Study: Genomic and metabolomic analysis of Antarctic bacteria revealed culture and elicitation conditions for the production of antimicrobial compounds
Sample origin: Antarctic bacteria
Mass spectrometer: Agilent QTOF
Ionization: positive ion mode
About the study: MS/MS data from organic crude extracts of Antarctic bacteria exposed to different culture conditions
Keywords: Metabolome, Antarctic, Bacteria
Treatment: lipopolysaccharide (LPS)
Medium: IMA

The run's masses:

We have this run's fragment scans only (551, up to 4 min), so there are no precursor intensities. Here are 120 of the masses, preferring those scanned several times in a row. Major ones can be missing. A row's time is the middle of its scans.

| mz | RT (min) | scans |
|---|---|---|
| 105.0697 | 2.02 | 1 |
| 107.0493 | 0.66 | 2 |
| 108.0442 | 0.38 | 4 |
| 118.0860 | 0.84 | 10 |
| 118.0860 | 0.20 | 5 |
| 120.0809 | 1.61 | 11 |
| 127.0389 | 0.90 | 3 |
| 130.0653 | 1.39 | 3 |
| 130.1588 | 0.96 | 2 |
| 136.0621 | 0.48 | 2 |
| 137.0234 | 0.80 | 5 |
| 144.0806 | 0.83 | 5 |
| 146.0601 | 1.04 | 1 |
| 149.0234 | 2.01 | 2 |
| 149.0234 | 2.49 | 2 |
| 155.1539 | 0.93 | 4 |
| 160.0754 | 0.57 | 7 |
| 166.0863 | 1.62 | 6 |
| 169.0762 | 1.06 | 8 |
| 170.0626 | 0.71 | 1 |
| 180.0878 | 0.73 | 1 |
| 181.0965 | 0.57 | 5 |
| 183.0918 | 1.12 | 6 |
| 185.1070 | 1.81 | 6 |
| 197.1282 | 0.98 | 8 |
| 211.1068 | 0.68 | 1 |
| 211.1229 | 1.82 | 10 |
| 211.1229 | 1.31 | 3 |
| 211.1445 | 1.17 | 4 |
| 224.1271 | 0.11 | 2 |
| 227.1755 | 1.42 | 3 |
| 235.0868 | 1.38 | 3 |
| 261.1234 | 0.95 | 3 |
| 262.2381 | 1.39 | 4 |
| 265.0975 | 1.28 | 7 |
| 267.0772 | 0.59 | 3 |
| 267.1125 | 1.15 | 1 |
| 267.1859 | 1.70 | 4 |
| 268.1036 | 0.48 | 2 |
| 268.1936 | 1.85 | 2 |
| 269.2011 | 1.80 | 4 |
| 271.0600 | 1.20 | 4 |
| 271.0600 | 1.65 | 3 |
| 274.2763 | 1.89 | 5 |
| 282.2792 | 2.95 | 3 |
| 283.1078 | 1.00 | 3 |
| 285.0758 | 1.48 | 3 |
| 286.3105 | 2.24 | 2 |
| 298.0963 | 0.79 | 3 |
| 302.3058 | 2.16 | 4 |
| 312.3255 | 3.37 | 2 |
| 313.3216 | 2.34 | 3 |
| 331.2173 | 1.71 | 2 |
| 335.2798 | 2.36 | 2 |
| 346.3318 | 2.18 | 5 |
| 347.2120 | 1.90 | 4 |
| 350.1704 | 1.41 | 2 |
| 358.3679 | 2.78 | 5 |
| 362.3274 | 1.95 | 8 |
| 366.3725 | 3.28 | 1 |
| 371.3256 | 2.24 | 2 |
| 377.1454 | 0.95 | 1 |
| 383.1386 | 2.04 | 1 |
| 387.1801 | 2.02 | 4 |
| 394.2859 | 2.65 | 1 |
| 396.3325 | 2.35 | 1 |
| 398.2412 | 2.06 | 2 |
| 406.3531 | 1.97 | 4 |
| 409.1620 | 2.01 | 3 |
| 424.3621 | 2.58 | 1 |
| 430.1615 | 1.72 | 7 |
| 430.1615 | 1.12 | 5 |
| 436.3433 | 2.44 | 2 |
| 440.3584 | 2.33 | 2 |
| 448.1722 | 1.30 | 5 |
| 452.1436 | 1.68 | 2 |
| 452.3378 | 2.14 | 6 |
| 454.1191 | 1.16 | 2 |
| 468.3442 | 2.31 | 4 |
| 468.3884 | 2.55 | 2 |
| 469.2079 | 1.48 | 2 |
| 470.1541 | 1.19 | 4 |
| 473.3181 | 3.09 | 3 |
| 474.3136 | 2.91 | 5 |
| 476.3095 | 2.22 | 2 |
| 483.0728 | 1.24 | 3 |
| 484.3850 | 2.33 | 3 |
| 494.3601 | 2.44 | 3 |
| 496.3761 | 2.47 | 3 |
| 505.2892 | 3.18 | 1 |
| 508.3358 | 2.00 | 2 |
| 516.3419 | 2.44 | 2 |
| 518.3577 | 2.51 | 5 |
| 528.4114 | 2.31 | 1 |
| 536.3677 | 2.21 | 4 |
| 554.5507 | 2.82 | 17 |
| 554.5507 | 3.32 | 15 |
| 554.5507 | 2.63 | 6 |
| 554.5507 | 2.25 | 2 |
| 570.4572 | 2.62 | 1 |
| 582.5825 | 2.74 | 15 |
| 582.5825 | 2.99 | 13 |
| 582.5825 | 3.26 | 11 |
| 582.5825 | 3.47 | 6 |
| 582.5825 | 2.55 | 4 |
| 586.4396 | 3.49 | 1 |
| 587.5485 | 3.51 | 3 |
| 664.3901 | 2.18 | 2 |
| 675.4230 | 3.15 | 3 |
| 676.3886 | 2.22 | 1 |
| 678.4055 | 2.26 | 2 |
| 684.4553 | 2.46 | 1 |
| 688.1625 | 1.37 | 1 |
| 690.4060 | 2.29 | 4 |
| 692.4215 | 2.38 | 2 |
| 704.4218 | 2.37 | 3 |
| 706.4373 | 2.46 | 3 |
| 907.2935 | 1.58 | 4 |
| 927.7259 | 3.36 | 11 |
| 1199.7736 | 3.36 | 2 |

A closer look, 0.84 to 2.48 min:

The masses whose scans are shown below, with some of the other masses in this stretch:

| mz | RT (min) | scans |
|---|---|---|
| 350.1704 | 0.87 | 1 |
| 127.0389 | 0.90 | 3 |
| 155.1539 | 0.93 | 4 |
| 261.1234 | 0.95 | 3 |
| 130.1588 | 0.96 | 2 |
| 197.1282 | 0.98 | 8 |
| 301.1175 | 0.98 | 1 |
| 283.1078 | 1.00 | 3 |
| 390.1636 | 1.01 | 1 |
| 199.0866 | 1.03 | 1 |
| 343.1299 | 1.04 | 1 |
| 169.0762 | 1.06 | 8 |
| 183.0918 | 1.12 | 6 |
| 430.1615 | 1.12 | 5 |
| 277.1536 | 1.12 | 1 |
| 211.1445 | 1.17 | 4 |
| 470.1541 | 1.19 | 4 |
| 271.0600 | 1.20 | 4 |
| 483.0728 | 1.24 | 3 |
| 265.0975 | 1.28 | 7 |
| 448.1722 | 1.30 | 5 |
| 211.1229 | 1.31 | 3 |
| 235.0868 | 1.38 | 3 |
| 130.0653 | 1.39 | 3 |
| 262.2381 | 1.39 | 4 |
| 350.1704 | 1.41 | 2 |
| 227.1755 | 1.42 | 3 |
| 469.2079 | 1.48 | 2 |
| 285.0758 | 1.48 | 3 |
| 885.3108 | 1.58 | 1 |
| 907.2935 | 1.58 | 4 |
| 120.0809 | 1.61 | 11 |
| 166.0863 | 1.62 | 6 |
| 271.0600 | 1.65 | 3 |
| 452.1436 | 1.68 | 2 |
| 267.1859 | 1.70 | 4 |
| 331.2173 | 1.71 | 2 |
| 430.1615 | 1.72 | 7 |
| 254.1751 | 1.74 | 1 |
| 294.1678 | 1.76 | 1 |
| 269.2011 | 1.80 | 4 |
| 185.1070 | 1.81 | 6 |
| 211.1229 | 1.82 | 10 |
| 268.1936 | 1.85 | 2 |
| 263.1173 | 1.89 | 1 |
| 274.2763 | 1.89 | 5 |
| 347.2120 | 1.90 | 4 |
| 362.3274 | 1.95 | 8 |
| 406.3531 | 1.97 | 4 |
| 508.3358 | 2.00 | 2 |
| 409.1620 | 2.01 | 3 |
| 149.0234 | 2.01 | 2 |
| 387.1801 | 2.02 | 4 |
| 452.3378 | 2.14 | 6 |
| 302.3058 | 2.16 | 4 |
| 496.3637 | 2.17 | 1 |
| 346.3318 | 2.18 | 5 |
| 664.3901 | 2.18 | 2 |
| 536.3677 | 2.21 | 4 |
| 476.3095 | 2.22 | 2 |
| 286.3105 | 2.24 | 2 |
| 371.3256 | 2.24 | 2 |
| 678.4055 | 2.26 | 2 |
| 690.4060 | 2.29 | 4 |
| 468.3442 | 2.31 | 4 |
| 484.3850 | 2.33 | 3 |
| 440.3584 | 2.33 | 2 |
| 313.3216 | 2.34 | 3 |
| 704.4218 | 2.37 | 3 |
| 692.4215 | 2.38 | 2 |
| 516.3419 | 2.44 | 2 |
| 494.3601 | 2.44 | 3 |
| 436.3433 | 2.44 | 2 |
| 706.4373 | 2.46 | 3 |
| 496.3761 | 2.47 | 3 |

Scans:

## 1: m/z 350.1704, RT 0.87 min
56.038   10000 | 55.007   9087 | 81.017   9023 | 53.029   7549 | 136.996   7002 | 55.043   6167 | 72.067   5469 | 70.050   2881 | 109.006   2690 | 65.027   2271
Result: Ion formula probably C17H24N3O5+. Another ion of the same compound would help confirm this. (p = 0.65)

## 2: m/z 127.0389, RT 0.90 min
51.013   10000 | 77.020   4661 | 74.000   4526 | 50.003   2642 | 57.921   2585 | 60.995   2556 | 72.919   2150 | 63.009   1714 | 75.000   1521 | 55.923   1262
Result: Ion formula probably C6H7O3+. Some main peaks are unassigned, so the spectrum may be mixed.

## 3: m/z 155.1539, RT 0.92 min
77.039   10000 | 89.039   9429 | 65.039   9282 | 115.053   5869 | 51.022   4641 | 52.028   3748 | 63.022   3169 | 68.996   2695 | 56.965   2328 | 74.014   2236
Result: Ion formula probably C9H19N2+.

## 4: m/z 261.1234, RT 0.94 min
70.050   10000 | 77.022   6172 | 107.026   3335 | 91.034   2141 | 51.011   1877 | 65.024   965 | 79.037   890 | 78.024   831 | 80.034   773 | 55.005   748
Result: Ion formula C14H17N2O3+; adduct and structure open. A better scan would help confirm this.

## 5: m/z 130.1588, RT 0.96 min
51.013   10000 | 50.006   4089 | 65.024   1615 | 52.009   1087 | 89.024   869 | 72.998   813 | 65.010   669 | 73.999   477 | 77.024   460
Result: Ion formula probably C8H20N+. Some main peaks are unassigned, so the spectrum may be mixed.

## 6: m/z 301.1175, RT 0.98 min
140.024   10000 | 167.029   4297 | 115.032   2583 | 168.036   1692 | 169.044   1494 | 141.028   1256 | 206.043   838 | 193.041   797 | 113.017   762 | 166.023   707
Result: Ion formula C16H17N2O4+; adduct and structure open. A better scan would help confirm this.

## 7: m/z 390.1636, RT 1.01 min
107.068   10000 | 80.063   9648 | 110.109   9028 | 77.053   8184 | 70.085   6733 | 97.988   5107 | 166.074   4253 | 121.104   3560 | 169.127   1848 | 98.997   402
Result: Ion formula probably C17H25N3NaO6+. Another ion of the same compound would help confirm this. (p = 0.71).
Peak assignments: 97.988: C3NO3+; 98.997: C4N2Na+

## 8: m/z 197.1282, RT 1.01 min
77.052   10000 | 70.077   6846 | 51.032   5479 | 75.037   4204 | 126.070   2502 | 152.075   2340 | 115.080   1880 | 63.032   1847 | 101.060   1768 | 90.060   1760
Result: Ion formula probably C10H17N2O2+. A better scan would help confirm this. Some main peaks are unassigned, so the spectrum may be mixed.

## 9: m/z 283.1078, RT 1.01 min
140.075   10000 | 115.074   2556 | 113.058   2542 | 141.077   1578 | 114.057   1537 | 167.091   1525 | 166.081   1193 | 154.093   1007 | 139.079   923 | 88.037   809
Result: Ion formula C16H15N2O3+; adduct and structure open. A better scan would help confirm this. Some main peaks are unassigned, so the spectrum may be mixed.

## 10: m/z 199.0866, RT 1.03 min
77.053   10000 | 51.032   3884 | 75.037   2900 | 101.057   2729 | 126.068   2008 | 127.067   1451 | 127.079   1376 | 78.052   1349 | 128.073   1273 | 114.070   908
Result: Ion formula C12H11N2O+; adduct and structure open. A better scan would help confirm this. Some main peaks are unassigned, so the spectrum may be mixed.

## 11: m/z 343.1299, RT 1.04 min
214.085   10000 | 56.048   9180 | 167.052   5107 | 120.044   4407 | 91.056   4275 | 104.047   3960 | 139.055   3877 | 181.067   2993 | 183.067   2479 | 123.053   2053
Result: Fragments with one fitting formula: 56.048 C3H6N+. Tentative formulas, best first: C15H23N2O5S+, score 0.17. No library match.

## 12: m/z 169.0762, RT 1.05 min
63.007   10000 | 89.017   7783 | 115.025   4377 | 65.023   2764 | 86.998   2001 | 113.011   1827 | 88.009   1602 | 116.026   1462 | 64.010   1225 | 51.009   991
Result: Ion formula C11H9N2+; adduct and structure open. A better scan would help confirm this. Some main peaks are unassigned, so the spectrum may be mixed.

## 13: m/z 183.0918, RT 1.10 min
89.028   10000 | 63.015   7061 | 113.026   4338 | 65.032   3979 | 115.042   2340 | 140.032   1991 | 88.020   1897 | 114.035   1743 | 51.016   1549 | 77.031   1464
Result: Ion formula probably C12H11N2+. A better scan would help confirm this. Some main peaks are unassigned, so the spectrum may be mixed.

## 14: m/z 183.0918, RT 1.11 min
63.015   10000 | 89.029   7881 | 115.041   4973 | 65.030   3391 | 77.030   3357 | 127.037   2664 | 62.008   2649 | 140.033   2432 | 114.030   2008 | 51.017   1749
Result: Ion formula probably C12H11N2+. A better scan would help confirm this. Some main peaks are unassigned, so the spectrum may be mixed.

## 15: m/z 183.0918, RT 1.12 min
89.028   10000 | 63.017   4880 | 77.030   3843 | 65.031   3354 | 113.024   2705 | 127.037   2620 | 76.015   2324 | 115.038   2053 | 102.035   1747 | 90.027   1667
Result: Ion formula probably C12H11N2+. A better scan would help confirm this. Some main peaks are unassigned, so the spectrum may be mixed.

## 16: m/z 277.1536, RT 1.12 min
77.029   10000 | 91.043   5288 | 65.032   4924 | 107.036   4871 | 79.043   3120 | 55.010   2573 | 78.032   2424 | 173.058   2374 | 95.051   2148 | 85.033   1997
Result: Ion formula C15H21N2O3+; adduct and structure open. A better scan would help confirm this. Some main peaks are unassigned, so the spectrum may be mixed.

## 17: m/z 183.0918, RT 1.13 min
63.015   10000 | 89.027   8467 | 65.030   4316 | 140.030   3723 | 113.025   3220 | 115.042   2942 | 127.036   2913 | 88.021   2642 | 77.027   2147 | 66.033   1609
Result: Ion formula probably C12H11N2+. A better scan would help confirm this. Some main peaks are unassigned, so the spectrum may be mixed.

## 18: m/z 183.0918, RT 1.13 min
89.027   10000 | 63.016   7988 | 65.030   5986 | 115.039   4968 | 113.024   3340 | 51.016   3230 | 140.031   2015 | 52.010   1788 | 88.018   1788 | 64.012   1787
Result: Ion formula probably C12H11N2+. A better scan would help confirm this. Some main peaks are unassigned, so the spectrum may be mixed.

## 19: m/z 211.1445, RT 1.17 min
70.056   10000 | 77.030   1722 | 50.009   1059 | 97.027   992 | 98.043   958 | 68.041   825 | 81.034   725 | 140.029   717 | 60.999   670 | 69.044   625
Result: Ion formula probably C11H19N2O2+. A better scan would help confirm this. Some main peaks are unassigned, so the spectrum may be mixed.

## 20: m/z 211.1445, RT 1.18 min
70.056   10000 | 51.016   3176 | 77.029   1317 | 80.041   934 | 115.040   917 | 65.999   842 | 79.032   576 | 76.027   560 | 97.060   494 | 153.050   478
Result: Ion formula probably C11H19N2O2+. A better scan would help confirm this. Some main peaks are unassigned, so the spectrum may be mixed.

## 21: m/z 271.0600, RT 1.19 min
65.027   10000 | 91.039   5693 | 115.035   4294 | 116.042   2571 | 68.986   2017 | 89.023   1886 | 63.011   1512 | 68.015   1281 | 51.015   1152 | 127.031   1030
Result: Ion formula C15H11O5+; adduct and structure open. A better scan would help confirm this. Some main peaks are unassigned, so the spectrum may be mixed.

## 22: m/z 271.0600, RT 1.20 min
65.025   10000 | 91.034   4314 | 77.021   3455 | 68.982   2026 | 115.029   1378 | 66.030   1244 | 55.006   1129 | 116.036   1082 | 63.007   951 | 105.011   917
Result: Ion formula C15H11O5+; adduct and structure open. A better scan would help confirm this. Some main peaks are unassigned, so the spectrum may be mixed.

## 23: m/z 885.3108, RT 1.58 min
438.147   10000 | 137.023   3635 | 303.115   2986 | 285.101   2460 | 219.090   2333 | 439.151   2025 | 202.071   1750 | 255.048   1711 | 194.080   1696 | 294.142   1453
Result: No formula scored well. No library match.

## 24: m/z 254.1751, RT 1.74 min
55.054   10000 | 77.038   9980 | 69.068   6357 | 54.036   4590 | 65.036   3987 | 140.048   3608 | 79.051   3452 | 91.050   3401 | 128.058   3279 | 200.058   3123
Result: Ion formula probably C14H24NO3+. Some main peaks are unassigned, so the spectrum may be mixed.

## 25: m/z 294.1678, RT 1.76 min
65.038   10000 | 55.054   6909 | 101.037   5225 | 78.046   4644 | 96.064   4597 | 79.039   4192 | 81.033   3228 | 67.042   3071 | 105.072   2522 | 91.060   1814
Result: Ion formula probably C14H25NNaO4+. Another ion of the same compound would help confirm this. (p = 0.62).
Peak assignments: 55.054: C4H7+; 65.038: C5H5+; 79.039: C2H7O3+; 81.033: C5H5O+

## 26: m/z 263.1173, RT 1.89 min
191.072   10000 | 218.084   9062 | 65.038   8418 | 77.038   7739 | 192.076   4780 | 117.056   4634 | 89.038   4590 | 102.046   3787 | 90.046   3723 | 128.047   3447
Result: Tentative formulas, best first: C17H15N2O+, score 0.74. Top candidate: [M+H]+ of C17H14N2O. If C17H15N2O+: fragment formulas: 89.038 C7H5+, 77.038 C6H5+, 65.038 C5H5+. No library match.

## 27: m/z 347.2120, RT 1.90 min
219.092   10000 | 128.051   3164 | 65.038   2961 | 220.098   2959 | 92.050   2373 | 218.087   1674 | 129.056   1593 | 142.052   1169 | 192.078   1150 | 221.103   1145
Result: No formula scored well. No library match.

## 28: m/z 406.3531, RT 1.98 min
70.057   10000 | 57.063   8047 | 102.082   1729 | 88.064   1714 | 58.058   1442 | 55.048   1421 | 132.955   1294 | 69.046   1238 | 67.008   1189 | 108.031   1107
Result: Fragments with one fitting formula: 69.046 C3H5N2+. No formula scored well. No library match.

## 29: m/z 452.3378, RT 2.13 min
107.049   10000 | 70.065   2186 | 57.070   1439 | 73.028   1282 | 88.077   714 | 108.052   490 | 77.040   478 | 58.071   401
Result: Tentative formulas, best first: C23H50NO5S+, score 0.59; C26H46NO5+, score 0.37. If C23H50NO5S+: fragments: 107.049 C7H7O+, 88.077 C4H10NO+, 77.040 C6H5+, 73.028 C3H5O2+, 70.065 C4H8N+, 57.070 C4H9+. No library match.

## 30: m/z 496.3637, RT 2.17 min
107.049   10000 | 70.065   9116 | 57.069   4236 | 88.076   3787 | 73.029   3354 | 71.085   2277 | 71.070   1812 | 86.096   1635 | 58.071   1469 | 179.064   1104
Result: Fragments with one fitting formula: 88.076 C4H10NO+, 86.096 C5H12N+, 73.029 C3H5O2+, 71.085 C5H11+, 70.065 C4H8N+, 57.069 C4H9+. Often a marker: 86.096 (leucine or isoleucine immonium), 70.065 (proline immonium); isomers are possible. No formula scored well. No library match.

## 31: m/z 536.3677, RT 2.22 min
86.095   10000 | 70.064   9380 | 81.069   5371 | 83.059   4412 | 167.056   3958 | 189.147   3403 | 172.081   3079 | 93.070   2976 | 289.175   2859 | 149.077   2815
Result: C27H55NO7P+; most likely C27H54NO7P as [M+H]+. No structure assigned. (p = 0.92). Likely class: Glycerophospholipids. A better scan would help confirm this.
Peak assignments: 70.064: C4H8N+; 81.069: C6H9+; 86.095: C5H12N+; 93.070: C7H9+; 189.147: C10H21O3+
Ranked candidates for C27H54NO7P [M+H]+: CCCCCCC1CC1CCCCCCCCCC(=O)OCC(O)COP(=O)([O-])OCC[N+](C)(C)C, p=12%; other, p=88%

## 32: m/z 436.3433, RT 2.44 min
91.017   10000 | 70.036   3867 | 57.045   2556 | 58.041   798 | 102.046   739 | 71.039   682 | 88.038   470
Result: Ion formula C26H46NO4+; adduct and structure open. A better scan would help confirm this. (p = 0.97).
Peak assignments: 88.038: C3H6NO2+

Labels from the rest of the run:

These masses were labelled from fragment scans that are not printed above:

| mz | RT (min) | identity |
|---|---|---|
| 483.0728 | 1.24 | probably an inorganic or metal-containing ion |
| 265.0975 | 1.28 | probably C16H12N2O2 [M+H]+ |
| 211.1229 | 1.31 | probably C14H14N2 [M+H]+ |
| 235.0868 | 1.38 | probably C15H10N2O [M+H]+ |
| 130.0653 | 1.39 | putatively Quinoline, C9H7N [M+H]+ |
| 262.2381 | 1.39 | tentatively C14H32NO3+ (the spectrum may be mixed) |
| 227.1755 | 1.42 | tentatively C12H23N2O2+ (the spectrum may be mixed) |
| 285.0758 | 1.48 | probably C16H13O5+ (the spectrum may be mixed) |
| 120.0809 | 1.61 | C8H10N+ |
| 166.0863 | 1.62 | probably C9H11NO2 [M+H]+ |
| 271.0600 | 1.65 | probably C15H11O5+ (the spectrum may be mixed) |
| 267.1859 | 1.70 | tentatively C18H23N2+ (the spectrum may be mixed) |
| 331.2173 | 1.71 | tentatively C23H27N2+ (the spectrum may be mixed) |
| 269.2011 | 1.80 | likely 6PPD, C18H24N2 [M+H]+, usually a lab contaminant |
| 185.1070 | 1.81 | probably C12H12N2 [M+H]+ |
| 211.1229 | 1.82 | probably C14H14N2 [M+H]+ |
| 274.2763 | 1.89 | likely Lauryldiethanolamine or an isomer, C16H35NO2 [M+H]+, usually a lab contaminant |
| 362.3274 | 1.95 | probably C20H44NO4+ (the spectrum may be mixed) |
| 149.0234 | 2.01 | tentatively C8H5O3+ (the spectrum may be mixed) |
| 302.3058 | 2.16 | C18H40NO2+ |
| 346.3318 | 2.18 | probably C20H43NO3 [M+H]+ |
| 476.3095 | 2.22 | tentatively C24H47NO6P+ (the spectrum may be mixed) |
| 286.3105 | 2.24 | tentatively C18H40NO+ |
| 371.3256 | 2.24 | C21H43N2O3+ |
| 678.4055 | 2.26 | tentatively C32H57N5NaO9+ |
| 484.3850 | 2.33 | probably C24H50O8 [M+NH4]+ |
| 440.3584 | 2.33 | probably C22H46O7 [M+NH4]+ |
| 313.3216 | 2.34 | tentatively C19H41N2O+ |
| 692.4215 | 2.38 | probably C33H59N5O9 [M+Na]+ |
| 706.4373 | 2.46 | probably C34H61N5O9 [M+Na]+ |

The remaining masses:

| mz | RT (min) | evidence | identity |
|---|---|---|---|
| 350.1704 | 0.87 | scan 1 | tentatively C17H24N3O5+ |
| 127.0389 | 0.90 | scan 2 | tentatively C6H7O3+ (the spectrum may be mixed) |
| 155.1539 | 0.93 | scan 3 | tentatively C9H19N2+ |
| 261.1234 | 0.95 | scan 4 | probably C14H17N2O3+ |
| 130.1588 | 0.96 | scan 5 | tentatively C8H20N+ (the spectrum may be mixed) |
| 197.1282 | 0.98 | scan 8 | tentatively C10H17N2O2+ (the spectrum may be mixed) |
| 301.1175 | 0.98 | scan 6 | probably C16H17N2O4+ |
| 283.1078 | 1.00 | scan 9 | probably C16H15N2O3+ (the spectrum may be mixed) |
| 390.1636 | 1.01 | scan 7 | tentatively C17H25N3NaO6+ |
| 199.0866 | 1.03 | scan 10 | probably C12H11N2O+ (the spectrum may be mixed) |
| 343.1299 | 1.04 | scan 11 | no label |
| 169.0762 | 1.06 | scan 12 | probably C11H9N2+ (the spectrum may be mixed) |
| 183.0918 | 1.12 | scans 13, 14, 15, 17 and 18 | tentatively C12H11N2+ (the spectrum may be mixed) |
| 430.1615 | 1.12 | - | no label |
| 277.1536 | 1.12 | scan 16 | probably C15H21N2O3+ (the spectrum may be mixed) |
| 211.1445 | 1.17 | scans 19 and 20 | tentatively C11H19N2O2+ (the spectrum may be mixed) |
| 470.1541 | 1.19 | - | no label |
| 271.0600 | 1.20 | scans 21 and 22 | probably C15H11O5+ (the spectrum may be mixed) |
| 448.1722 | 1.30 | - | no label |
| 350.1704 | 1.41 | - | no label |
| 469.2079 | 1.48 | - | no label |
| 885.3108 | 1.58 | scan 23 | no label |
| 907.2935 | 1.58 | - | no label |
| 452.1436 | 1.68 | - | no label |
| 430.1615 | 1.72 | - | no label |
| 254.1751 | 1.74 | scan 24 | tentatively C14H24NO3+ (the spectrum may be mixed) |
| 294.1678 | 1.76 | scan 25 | tentatively C14H25NNaO4+ |
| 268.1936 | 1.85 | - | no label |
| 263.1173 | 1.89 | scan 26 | no label |
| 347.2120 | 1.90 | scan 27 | no label |
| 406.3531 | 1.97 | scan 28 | no label |
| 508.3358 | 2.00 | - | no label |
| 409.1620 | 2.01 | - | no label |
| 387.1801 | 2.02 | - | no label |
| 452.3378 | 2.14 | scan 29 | no label |
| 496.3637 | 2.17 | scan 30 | no label |
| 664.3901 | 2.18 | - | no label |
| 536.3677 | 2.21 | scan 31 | probably C27H54NO7P [M+H]+ |
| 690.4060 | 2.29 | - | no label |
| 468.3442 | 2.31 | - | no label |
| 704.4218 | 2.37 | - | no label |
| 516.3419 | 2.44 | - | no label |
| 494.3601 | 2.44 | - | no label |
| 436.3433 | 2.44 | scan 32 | probably C26H46NO4+ |
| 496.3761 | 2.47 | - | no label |